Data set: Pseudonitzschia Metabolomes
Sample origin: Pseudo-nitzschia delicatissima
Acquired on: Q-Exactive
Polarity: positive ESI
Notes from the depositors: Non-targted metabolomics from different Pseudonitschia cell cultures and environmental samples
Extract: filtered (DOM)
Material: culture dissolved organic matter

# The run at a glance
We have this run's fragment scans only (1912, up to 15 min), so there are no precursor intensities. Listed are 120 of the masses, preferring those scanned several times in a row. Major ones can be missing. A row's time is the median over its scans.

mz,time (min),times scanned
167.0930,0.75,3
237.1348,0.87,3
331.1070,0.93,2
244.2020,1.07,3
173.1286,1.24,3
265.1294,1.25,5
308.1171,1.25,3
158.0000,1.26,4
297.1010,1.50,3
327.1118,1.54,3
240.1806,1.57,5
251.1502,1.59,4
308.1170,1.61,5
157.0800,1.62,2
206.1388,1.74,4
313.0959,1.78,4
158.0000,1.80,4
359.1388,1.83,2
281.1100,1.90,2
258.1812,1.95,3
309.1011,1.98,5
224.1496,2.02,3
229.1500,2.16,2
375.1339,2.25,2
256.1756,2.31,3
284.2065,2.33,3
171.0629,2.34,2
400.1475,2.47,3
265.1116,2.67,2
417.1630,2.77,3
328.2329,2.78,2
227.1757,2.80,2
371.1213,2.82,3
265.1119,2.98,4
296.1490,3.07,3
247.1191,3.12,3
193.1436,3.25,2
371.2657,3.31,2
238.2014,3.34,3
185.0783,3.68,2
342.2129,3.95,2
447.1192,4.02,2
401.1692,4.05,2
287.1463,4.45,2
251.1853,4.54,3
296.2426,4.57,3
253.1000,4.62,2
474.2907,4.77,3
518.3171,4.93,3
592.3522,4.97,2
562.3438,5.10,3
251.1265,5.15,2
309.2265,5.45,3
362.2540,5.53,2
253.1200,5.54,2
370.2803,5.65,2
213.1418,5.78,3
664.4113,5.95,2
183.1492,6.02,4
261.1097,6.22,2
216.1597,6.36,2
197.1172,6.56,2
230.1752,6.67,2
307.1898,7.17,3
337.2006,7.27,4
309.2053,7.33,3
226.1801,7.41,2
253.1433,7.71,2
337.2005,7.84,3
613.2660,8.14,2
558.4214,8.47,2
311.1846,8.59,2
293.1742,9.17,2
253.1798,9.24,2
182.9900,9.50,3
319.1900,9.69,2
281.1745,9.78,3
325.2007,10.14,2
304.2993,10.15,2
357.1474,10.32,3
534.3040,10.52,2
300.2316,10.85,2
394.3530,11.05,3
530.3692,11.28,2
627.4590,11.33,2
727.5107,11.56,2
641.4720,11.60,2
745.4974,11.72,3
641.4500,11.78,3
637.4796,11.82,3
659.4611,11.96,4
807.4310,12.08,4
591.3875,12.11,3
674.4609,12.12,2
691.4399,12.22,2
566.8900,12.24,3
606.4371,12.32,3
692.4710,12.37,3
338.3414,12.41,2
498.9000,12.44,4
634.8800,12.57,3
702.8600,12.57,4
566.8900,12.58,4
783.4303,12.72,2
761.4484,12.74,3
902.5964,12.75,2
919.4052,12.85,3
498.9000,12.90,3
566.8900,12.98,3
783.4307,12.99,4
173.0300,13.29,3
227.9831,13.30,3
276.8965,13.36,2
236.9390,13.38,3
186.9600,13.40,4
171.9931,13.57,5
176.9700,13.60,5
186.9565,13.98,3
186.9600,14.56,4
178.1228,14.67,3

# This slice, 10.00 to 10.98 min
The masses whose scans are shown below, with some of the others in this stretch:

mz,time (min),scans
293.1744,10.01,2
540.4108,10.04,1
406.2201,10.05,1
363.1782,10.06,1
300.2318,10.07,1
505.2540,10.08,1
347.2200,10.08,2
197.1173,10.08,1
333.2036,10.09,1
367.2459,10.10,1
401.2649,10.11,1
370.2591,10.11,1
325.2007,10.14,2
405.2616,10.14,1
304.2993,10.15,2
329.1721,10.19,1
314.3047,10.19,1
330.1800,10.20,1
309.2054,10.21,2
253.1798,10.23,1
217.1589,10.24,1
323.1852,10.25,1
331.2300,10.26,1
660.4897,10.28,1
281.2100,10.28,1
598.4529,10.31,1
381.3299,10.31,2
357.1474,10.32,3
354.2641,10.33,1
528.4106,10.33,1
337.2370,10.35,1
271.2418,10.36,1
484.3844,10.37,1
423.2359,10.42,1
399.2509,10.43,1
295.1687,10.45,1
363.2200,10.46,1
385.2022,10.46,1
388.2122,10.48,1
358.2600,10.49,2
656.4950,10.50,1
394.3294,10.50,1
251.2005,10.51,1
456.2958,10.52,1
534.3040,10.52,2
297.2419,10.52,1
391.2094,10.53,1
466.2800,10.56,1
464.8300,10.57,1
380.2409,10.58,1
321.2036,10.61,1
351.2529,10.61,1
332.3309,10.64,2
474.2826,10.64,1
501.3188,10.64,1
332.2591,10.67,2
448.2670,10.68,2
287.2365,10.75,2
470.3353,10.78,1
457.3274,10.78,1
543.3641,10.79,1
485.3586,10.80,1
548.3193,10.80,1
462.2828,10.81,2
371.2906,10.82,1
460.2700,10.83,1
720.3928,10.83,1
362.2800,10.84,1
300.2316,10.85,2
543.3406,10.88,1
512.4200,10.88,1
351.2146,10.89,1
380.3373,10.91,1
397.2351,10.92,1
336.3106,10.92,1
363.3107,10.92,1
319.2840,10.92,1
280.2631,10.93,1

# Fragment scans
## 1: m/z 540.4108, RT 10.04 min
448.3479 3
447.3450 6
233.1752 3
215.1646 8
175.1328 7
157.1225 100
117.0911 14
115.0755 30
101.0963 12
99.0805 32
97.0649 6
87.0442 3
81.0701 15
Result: C27H58NO9+; most likely C27H54O9 as [M+NH4]+. No structure assigned. Likely class: Organooxygen compounds.
Possible structures for C27H54O9 [M+NH4]+ (probability): C=CCOCC(C)OCC(C)OCC(C)OCC(C)OCC(C)OCC(C)OCC(C)OCC(C)O (in silico): 20%; not listed: 80%
Assigned peaks: 215.1646 C12H23O3+; 175.1328 C9H19O3+; 157.1225 C9H17O2+; 117.0911 C6H13O2+; 115.0755 C6H11O2+; 101.0963 C6H13O+; 99.0805 C6H11O+; 97.0649 C6H9O+; 81.0701 C6H9+

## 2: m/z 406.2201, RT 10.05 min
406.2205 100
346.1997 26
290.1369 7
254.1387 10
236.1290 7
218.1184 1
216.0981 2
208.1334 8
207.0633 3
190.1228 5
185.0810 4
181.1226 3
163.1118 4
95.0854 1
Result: C20H33NNaO6+; most likely C20H33NO6 as [M+Na]+. No structure assigned.
Assigned peaks: 406.2205 C20H33NNaO6+ (precursor); 346.1997 C18H29NNaO4+ loss of C2H4O2; 290.1369 C14H21NNaO4+; 254.1387 C13H20NO4+; 236.1290 C13H18NO3+; 218.1184 C13H16NO2+; 208.1334 C12H18NO2+; 207.0633 C9H12NaO4+; 190.1228 C12H16NO+; 185.0810 C9H13O4+; 181.1226 C11H17O2+; 163.1118 C11H15O+; 95.0854 C7H11+

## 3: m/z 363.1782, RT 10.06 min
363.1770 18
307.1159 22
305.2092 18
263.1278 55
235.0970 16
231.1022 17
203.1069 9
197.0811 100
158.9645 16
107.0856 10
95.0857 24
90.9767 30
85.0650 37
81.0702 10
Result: Ion formula probably C18H28NaO6+.
Assigned peaks: 363.1770 C18H28NaO6+ (precursor); 307.1159 C14H20NaO6+ loss of C4H8; 263.1278 C15H19O4+; 235.0970 C13H15O4+; 203.1069 C13H15O2+; 197.0811 C10H13O4+; 107.0856 C8H11+; 95.0857 C7H11+; 85.0650 C5H9O+; 81.0702 C6H9+

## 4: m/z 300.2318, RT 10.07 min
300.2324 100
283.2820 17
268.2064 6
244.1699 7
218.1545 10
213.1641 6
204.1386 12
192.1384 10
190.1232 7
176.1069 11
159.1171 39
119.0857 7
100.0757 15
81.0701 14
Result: Ion formula probably C20H30NO+.
Assigned peaks: 300.2324 C20H30NO+ (precursor); 268.2064 C19H26N+ loss of CH4O; 244.1699 C16H22NO+ loss of C4H8; 218.1545 C14H20NO+ loss of C6H10; 213.1641 C16H21+ loss of C4H9NO; 204.1386 C13H18NO+ loss of C7H12; 192.1384 C12H18NO+; 190.1232 C12H16NO+; 176.1069 C11H14NO+; 159.1171 C12H15+; 119.0857 C9H11+; 100.0757 C5H10NO+; 81.0701 C6H9+

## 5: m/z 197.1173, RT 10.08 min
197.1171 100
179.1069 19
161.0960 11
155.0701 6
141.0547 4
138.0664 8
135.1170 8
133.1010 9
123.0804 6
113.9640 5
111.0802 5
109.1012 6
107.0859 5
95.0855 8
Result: Likely Loliolide, CC1(C)CC(O)CC2(C)OC(=O)C=C12 or a close isomer (C11H16O3, [M+H]+). Likely class: Benzofurans.
Possible structures for C11H16O3 [M+H]+ (probability): Loliolide, CC1(C)CC(O)CC2(C)OC(=O)C=C12: 40%; not listed: 60%
Assigned peaks: 197.1171 C11H17O3+ (precursor); 179.1069 C11H15O2+ loss of H2O; 161.0960 C11H13O+ loss of 2 H2O; 155.0701 C8H11O3+ loss of C3H6; 141.0547 C7H9O3+ loss of C4H8; 135.1170 C10H15+ loss of CH2O3; 133.1010 C10H13+ loss of CH2O2 + H2O; 123.0804 C8H11O+ loss of C3H6O2; 111.0802 C7H11O+ loss of C4H6O2; 109.1012 C8H13+ loss of C3H4O3; 107.0859 C8H11+ loss of C3H6O3; 95.0855 C7H11+

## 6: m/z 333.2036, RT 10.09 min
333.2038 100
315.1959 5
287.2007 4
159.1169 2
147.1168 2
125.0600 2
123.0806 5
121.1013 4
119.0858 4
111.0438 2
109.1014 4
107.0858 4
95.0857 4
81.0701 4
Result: Ion formula probably C18H30NaO4+. A better scan would help confirm this.
Assigned peaks: 333.2038 C18H30NaO4+ (precursor); 159.1169 C12H15+; 147.1168 C11H15+; 125.0600 C7H9O2+; 123.0806 C8H11O+; 121.1013 C9H13+; 119.0858 C9H11+; 111.0438 C6H7O2+; 109.1014 C8H13+; 107.0858 C8H11+; 95.0857 C7H11+; 81.0701 C6H9+

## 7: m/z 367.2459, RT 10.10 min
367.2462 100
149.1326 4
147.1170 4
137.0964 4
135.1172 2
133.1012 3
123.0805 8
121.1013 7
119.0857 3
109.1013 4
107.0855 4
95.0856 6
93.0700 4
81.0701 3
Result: C21H35O5+; most likely C21H34O5 as [M+H]+. No structure assigned.
Assigned peaks: 367.2462 C21H35O5+ (precursor); 149.1326 C11H17+; 147.1170 C11H15+; 137.0964 C9H13O+; 135.1172 C10H15+; 133.1012 C10H13+; 123.0805 C8H11O+; 121.1013 C9H13+; 119.0857 C9H11+; 109.1013 C8H13+; 107.0855 C8H11+; 95.0856 C7H11+; 93.0700 C7H9+; 81.0701 C6H9+

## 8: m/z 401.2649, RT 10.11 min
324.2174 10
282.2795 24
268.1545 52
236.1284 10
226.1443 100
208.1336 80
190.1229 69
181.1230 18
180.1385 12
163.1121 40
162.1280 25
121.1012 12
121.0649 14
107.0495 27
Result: Appears at about the same time as scan 2, and the two masses fit one molecule, C20H33NO6, as [M+Na]+ there and [M+NH4]+ here. The ion is then C20H37N2O6+.
Assigned peaks: 324.2174 C18H30NO4+ loss of C2H7NO2; 282.2795 C18H36NO+; 268.1545 C14H22NO4+; 226.1443 C12H20NO3+; 208.1336 C12H18NO2+; 190.1229 C12H16NO+; 181.1230 C11H17O2+; 180.1385 C11H18NO+; 163.1121 C11H15O+; 162.1280 C11H16N+; 121.1012 C9H13+; 121.0649 C8H9O+; 107.0495 C7H7O+

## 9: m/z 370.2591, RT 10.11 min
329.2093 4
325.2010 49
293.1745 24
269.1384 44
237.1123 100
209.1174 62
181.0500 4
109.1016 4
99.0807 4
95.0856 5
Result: Ion formula probably C20H36NO5+.
Assigned peaks: 325.2010 C18H29O5+ loss of C2H7N; 293.1745 C17H25O4+; 269.1384 C14H21O5+; 209.1174 C12H17O3+; 109.1016 C8H13+; 95.0856 C7H11+

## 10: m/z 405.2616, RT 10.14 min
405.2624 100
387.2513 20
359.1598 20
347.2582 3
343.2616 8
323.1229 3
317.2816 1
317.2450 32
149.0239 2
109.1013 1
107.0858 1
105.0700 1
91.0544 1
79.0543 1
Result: C22H38NaO5+; most likely C22H38O5 as [M+Na]+. No structure assigned.
Assigned peaks: 405.2624 C22H38NaO5+ (precursor); 387.2513 C22H36NaO4+ loss of H2O; 347.2582 C22H35O3+; 343.2616 C21H36NaO2+ loss of CH2O3; 317.2816 C20H38NaO+ loss of C2O4; 317.2450 C19H34NaO2+ loss of C3H4O3; 149.0239 C8H5O3+; 107.0858 C8H11+; 105.0700 C8H9+; 91.0544 C7H7+; 79.0543 C6H7+

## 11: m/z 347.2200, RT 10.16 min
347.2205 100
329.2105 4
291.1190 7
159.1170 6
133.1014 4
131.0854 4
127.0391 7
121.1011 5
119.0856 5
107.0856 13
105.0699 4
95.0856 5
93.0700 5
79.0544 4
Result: Mass differences fit H2O to 329.2105. By mass alone: 159.1170 C12H15+, 133.1014 C10H13+, 131.0854 C10H11+, 127.0391 C6H7O3+, 121.1011 C9H13+, 119.0856 C9H11+, 107.0856 C8H11+, 105.0699 C8H9+, 95.0856 C7H11+, 93.0700 C7H9+, 79.0544 C6H7+. No formula scored well. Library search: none.

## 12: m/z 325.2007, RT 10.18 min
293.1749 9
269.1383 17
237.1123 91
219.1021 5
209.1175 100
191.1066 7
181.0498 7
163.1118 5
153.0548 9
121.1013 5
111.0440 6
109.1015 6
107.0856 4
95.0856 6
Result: C18H29O5+; most likely C18H28O5 as [M+H]+. No structure assigned.
Assigned peaks: 293.1749 C17H25O4+ loss of CH4O; 269.1383 C14H21O5+ loss of C4H8; 237.1123 C13H17O4+ loss of C5H12O; 209.1175 C12H17O3+; 191.1066 C12H15O2+; 181.0498 C9H9O4+; 163.1118 C11H15O+; 153.0548 C8H9O3+; 121.1013 C9H13+; 111.0440 C6H7O2+; 109.1015 C8H13+; 107.0856 C8H11+; 95.0856 C7H11+

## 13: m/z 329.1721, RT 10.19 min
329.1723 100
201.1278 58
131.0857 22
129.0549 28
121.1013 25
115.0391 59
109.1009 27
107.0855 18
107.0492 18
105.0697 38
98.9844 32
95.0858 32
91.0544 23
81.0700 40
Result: Ion formula probably C18H26NaO4+.
Assigned peaks: 329.1723 C18H26NaO4+ (precursor); 201.1278 C14H17O+; 131.0857 C10H11+; 129.0549 C6H9O3+; 121.1013 C9H13+; 115.0391 C5H7O3+; 109.1009 C8H13+; 107.0855 C8H11+; 107.0492 C7H7O+; 105.0697 C8H9+; 95.0858 C7H11+; 91.0544 C7H7+; 81.0700 C6H9+

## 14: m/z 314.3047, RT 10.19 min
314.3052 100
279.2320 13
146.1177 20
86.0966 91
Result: Ion formula probably C19H40NO2+.
Possible structures for C19H39NO2 [M+H]+ (probability): dodecyl 3-(diethylamino)propanoate, CCCCCCCCCCCCOC(=O)CCN(CC)CC: 25%; not listed: 75%
Assigned peaks: 314.3052 C19H40NO2+ (precursor); 146.1177 C7H16NO2+; 86.0966 C5H12N+

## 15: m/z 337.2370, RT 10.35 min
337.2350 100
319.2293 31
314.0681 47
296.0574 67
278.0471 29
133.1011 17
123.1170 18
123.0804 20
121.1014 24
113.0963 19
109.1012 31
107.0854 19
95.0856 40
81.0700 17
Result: By mass alone: 133.1011 C10H13+, 123.1170 C9H15+, 123.0804 C8H11O+, 121.1014 C9H13+, 113.0963 C7H13O+, 109.1012 C8H13+, 107.0854 C8H11+, 95.0856 C7H11+, 81.0700 C6H9+. No formula scored well. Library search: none.

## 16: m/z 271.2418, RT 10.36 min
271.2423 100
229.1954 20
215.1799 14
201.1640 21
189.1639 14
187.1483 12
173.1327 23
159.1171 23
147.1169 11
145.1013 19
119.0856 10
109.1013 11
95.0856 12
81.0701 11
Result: The ion is C20H31+.
Assigned peaks: 271.2423 C20H31+ (precursor); 229.1954 C17H25+ loss of C3H6; 215.1799 C16H23+ loss of C4H8; 201.1640 C15H21+ loss of C5H10; 189.1639 C14H21+ loss of C6H10; 187.1483 C14H19+ loss of C6H12; 173.1327 C13H17+ loss of C7H14; 159.1171 C12H15+; 147.1169 C11H15+; 145.1013 C11H13+; 119.0856 C9H11+; 109.1013 C8H13+; 95.0856 C7H11+; 81.0701 C6H9+

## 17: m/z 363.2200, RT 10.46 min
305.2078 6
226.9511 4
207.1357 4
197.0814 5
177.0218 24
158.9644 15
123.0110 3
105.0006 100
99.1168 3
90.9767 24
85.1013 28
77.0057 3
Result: C18H35O5S+; most likely C18H34O5S as [M+H]+. No structure assigned. Likely class: Carboxylic acids and derivatives.
Possible structures for C18H34O5S [M+H]+ (probability): CCCCCCCCCCCCOC(=O)CCS(=O)CCC(=O)O (in silico): 12%; not listed: 88%
Assigned peaks: 197.0814 C10H13O4+; 177.0218 C6H9O4S+; 105.0006 C3H5O2S+; 85.1013 C6H13+

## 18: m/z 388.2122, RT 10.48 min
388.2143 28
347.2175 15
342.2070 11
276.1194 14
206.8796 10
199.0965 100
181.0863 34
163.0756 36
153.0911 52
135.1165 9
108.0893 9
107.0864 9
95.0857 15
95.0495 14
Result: The ion is C22H30NO5+.
Assigned peaks: 388.2143 C22H30NO5+ (precursor); 342.2070 C21H28NO3+ loss of CH2O2; 199.0965 C10H15O4+; 181.0863 C10H13O3+; 163.0756 C10H11O2+; 153.0911 C9H13O2+; 135.1165 C10H15+; 107.0864 C8H11+; 95.0857 C7H11+; 95.0495 C6H7O+

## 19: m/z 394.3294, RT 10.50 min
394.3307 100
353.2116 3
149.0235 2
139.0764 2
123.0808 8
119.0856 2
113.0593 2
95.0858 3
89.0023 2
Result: The ion is C22H45NNaO3+. Another ion of the same compound would help confirm this.
Assigned peaks: 394.3307 C22H45NNaO3+ (precursor); 139.0764 C8H11O2+; 123.0808 C8H11O+; 119.0856 C9H11+; 113.0593 C6H9O2+; 95.0858 C7H11+

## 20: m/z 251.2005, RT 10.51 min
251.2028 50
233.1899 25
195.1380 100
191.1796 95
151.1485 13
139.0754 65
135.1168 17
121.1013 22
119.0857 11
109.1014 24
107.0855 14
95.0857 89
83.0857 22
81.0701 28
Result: C16H27O2+; most likely C16H26O2 as [M+H]+. No structure assigned.
Assigned peaks: 251.2028 C16H27O2+ (precursor); 233.1899 C16H25O+ loss of H2O; 195.1380 C12H19O2+ loss of C4H8; 191.1796 C14H23+ loss of C2H4O2; 151.1485 C11H19+; 139.0754 C8H11O2+; 135.1168 C10H15+; 121.1013 C9H13+; 119.0857 C9H11+; 109.1014 C8H13+; 107.0855 C8H11+; 95.0857 C7H11+; 83.0857 C6H11+; 81.0701 C6H9+

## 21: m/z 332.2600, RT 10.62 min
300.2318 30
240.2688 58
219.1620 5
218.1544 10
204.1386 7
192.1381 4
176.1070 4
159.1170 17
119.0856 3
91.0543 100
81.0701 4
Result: C21H34NO2+; most likely C21H33NO2 as [M+H]+. No structure assigned. A better scan would help confirm this.
Assigned peaks: 300.2318 C20H30NO+ loss of CH4O; 218.1544 C14H20NO+; 204.1386 C13H18NO+; 159.1170 C12H15+; 91.0543 C7H7+

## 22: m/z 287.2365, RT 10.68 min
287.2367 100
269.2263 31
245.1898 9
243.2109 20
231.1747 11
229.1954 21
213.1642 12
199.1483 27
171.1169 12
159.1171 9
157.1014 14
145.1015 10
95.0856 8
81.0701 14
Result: The ion is C20H31O+.
Assigned peaks: 287.2367 C20H31O+ (precursor); 269.2263 C20H29+ loss of H2O; 245.1898 C17H25O+ loss of C3H6; 243.2109 C18H27+ loss of C2H4O; 231.1747 C16H23O+ loss of C4H8; 229.1954 C17H25+ loss of C3H6O; 213.1642 C16H21+ loss of C4H10O; 199.1483 C15H19+ loss of C5H12O; 171.1169 C13H15+; 159.1171 C12H15+; 157.1014 C12H13+; 145.1015 C11H13+; 95.0856 C7H11+; 81.0701 C6H9+

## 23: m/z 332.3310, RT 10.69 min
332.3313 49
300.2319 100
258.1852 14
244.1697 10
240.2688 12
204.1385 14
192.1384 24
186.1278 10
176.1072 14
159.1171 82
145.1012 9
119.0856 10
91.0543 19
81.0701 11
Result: The ion is C23H42N+. A better scan would help confirm this.

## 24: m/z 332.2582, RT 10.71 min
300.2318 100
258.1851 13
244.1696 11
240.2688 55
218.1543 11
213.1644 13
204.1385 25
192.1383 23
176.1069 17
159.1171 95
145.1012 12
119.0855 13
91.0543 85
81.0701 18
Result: C21H34NO2+; most likely C21H33NO2 as [M+H]+. No structure assigned.
Assigned peaks: 300.2318 C20H30NO+ loss of CH4O; 258.1851 C17H24NO+ loss of C4H10O; 244.1696 C16H22NO+ loss of C5H12O; 218.1543 C14H20NO+; 213.1644 C16H21+; 204.1385 C13H18NO+; 192.1383 C12H18NO+; 176.1069 C11H14NO+; 159.1171 C12H15+; 145.1012 C11H13+; 119.0855 C9H11+; 91.0543 C7H7+; 81.0701 C6H9+

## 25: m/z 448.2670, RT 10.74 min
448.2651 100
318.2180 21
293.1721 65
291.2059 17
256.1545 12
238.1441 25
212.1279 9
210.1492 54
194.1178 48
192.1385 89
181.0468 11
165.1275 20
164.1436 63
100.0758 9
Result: By mass alone: 165.1275 C11H17O+, 164.1436 C11H18N+, 100.0758 C5H10NO+. No formula scored well. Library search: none.

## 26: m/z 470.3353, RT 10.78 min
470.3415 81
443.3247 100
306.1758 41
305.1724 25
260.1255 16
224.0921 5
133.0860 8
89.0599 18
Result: Mass differences fit HCN to 443.3247. By mass alone: 133.0860 C6H13O3+, 89.0599 C4H9O2+. Possible markers: 89.0599 (polyethylene glycol unit). No formula scored well. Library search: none.

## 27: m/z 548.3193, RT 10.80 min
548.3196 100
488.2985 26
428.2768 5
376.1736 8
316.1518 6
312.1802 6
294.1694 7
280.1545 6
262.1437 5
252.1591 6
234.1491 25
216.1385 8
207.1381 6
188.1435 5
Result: C28H47NNaO8+; most likely C28H47NO8 as [M+Na]+. No structure assigned. Likely class: Carboxylic acids and derivatives.
Assigned peaks: 548.3196 C28H47NNaO8+ (precursor); 488.2985 C26H43NNaO6+ loss of C2H4O2; 428.2768 C24H39NNaO4+; 376.1736 C18H27NNaO6+; 316.1518 C16H23NNaO4+; 312.1802 C16H26NO5+; 294.1694 C16H24NO4+; 280.1545 C15H22NO4+; 262.1437 C15H20NO3+; 252.1591 C14H22NO3+; 234.1491 C14H20NO2+; 216.1385 C14H18NO+; 207.1381 C13H19O2+; 188.1435 C13H18N+

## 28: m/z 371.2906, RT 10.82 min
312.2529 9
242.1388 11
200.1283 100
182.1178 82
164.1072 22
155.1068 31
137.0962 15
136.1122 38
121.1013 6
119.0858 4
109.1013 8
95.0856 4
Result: The ion is C20H39N2O4+. Likely class: Fatty Acyls.
Assigned peaks: 312.2529 C18H34NO3+ loss of C2H5NO; 242.1388 C12H20NO4+; 200.1283 C10H18NO3+; 182.1178 C10H16NO2+; 164.1072 C10H14NO+; 155.1068 C9H15O2+; 137.0962 C9H13O+; 136.1122 C9H14N+; 121.1013 C9H13+; 119.0858 C9H11+; 109.1013 C8H13+; 95.0856 C7H11+

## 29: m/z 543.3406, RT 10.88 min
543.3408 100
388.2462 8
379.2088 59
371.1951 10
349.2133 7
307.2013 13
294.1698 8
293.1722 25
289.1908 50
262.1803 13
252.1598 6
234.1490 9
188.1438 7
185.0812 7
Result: No formula scored well. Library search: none.

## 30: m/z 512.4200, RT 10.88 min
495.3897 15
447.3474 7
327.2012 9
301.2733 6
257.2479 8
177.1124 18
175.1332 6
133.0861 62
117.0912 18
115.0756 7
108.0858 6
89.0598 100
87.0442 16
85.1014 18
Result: Best formula C30H55N3O2 as [M+Na]+; not identified further.
Assigned peaks: 257.2479 C16H33O2+; 117.0912 C6H13O2+; 115.0756 C6H11O2+; 87.0442 C4H7O2+; 85.1014 C6H13+

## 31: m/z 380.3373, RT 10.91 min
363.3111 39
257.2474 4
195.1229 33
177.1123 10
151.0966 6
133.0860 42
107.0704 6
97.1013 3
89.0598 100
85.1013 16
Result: Likely 3,6,9,12-Tetraoxatetracosan-1-ol, CCCCCCCCCCCCOCCOCCOCCOCCO or a close isomer (C20H42O5, [M+NH4]+). Likely class: Organooxygen compounds.
Assigned peaks: 363.3111 C20H43O5+ loss of NH3; 195.1229 C8H19O5+; 151.0966 C6H15O4+; 107.0704 C4H11O3+; 85.1013 C6H13+

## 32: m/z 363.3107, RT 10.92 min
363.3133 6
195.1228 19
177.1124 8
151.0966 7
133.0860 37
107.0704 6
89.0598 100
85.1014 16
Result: Appears at about the same time as scan 31, and the two masses fit one molecule, C20H42O5, as [M+NH4]+ there and [M+H]+ here. So this ion is probably C20H43O5+.
Assigned peaks: 363.3133 C20H43O5+ (precursor); 195.1228 C8H19O5+; 151.0966 C6H15O4+; 107.0704 C4H11O3+; 85.1014 C6H13+

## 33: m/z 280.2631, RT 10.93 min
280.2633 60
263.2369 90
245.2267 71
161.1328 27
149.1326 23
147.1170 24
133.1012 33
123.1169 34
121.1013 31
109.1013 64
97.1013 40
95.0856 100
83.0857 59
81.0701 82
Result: The ion is C18H34NO+. Likely class: Fatty Acyls.
Assigned peaks: 280.2633 C18H34NO+ (precursor); 263.2369 C18H31O+ loss of NH3; 245.2267 C18H29+ loss of H2O + NH3; 149.1326 C11H17+; 147.1170 C11H15+; 133.1012 C10H13+; 123.1169 C9H15+; 121.1013 C9H13+; 109.1013 C8H13+; 97.1013 C7H13+; 95.0856 C7H11+; 83.0857 C6H11+; 81.0701 C6H9+

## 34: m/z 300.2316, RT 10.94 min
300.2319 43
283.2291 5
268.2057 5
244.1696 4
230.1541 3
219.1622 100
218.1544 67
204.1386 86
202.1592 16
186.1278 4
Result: Formula only (level 4): ion C20H30NO+; adduct uncertain.
Assigned peaks: 300.2319 C20H30NO+ (precursor); 268.2057 C19H26N+ loss of CH4O; 244.1696 C16H22NO+ loss of C4H8; 219.1622 C14H21NO+•; 218.1544 C14H20NO+ loss of C6H10; 204.1386 C13H18NO+ loss of C7H12; 202.1592 C14H20N+ loss of C6H10O

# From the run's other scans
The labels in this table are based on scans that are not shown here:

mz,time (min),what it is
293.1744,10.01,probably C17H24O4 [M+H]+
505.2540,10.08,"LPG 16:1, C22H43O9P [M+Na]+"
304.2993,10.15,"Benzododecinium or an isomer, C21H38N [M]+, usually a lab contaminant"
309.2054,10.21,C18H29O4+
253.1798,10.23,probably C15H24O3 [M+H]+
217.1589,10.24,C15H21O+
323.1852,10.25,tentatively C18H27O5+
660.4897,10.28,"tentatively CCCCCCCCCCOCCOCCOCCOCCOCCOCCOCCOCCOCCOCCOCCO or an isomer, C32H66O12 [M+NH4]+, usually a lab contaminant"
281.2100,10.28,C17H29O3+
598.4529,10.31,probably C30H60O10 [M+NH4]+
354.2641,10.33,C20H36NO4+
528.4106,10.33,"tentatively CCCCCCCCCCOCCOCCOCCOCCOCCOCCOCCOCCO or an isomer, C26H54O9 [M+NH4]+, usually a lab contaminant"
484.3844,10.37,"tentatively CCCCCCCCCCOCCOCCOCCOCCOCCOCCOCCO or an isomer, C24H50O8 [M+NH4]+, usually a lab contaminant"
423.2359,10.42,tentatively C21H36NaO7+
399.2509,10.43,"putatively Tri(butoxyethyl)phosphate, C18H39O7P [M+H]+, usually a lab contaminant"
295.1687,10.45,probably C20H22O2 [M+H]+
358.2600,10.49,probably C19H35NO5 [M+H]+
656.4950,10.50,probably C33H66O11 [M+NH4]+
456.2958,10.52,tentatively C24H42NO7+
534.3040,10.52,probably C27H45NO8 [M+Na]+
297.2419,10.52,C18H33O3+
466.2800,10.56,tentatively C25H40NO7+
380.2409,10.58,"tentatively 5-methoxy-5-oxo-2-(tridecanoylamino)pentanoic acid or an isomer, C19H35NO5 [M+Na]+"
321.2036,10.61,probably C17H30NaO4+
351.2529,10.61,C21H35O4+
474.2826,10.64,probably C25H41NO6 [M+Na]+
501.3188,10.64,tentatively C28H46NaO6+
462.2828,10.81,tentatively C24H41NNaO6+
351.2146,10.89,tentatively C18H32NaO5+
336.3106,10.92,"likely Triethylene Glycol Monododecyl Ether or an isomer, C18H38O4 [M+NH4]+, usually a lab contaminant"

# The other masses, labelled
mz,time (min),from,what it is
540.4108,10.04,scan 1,probably C27H54O9 [M+NH4]+
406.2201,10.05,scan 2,probably C20H33NO6 [M+Na]+
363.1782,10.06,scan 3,tentatively C18H28NaO6+
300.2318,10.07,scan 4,tentatively C20H30NO+
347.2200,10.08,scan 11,unassigned
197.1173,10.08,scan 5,"likely Loliolide or an isomer, C11H16O3 [M+H]+"
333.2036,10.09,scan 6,tentatively C18H30NaO4+
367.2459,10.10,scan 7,probably C21H34O5 [M+H]+
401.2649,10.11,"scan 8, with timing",probably [M+NH4]+ of the molecule that gives 406.2201 (C20H33NO6)
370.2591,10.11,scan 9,tentatively C20H36NO5+
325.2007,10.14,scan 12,probably C18H28O5 [M+H]+
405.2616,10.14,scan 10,probably C22H38O5 [M+Na]+
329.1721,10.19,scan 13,tentatively C18H26NaO4+
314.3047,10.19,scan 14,tentatively C19H40NO2+
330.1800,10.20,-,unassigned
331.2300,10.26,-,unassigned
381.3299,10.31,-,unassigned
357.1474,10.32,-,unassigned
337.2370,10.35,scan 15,unassigned
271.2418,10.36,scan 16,C20H31+
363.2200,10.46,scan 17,probably C18H34O5S [M+H]+
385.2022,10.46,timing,probably [M+Na]+ of the molecule that gives 363.2200 (C18H34O5S)
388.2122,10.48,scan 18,C22H30NO5+
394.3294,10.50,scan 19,probably C22H45NNaO3+
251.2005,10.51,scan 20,probably C16H26O2 [M+H]+
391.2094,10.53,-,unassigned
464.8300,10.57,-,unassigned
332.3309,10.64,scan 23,probably C23H42N+
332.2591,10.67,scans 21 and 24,probably C21H33NO2 [M+H]+
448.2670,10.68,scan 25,unassigned
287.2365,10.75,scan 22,C20H31O+
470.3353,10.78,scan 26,unassigned
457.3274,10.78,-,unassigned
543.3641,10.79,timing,probably [M+NH4]+ of the molecule that gives 548.3193 (C28H47NO8)
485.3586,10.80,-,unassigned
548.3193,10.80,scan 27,probably C28H47NO8 [M+Na]+
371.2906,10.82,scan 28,C20H39N2O4+
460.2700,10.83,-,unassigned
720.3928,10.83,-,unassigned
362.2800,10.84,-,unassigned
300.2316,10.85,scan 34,C20H30NO+
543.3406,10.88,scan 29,unassigned
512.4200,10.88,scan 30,probably C30H55N3O2 [M+Na]+
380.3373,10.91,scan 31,"likely 3,6,9,12-Tetraoxatetracosan-1-ol or an isomer, C20H42O5 [M+NH4]+, usually a lab contaminant"
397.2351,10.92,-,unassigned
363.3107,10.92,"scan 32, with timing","probably [M+H]+ of the molecule that gives 380.3373 (likely 3,6,9,12-Tetraoxatetracosan-1-ol or an isomer), usually a lab contaminant"
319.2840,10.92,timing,"probably [M+H]+ of the molecule that gives 336.3106 (likely Triethylene Glycol Monododecyl Ether or an isomer), usually a lab contaminant"
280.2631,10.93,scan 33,C18H34NO+

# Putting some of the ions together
- At 10.05 min, 2 masses probably come from one molecule, C20H33NO6: 406.2201 [M+Na]+ and 401.2649 [M+NH4]+.
- At 10.46 min, 2 masses probably come from one molecule, C18H34O5S: 363.2200 [M+H]+ and 385.2022 [M+Na]+.
- At 10.80 min, 2 masses probably come from one molecule, C28H47NO8: 548.3193 [M+Na]+ and 543.3641 [M+NH4]+.
- At 10.91 min, 2 masses probably come from one molecule, likely 3,6,9,12-Tetraoxatetracosan-1-ol or an isomer (C20H42O5), usually a lab contaminant: 380.3373 [M+NH4]+ and 363.3107 [M+H]+.
- At 10.92 min, 2 masses probably come from one molecule, likely Triethylene Glycol Monododecyl Ether or an isomer (C18H38O4), usually a lab contaminant: 336.3106 [M+NH4]+ and 319.2840 [M+H]+.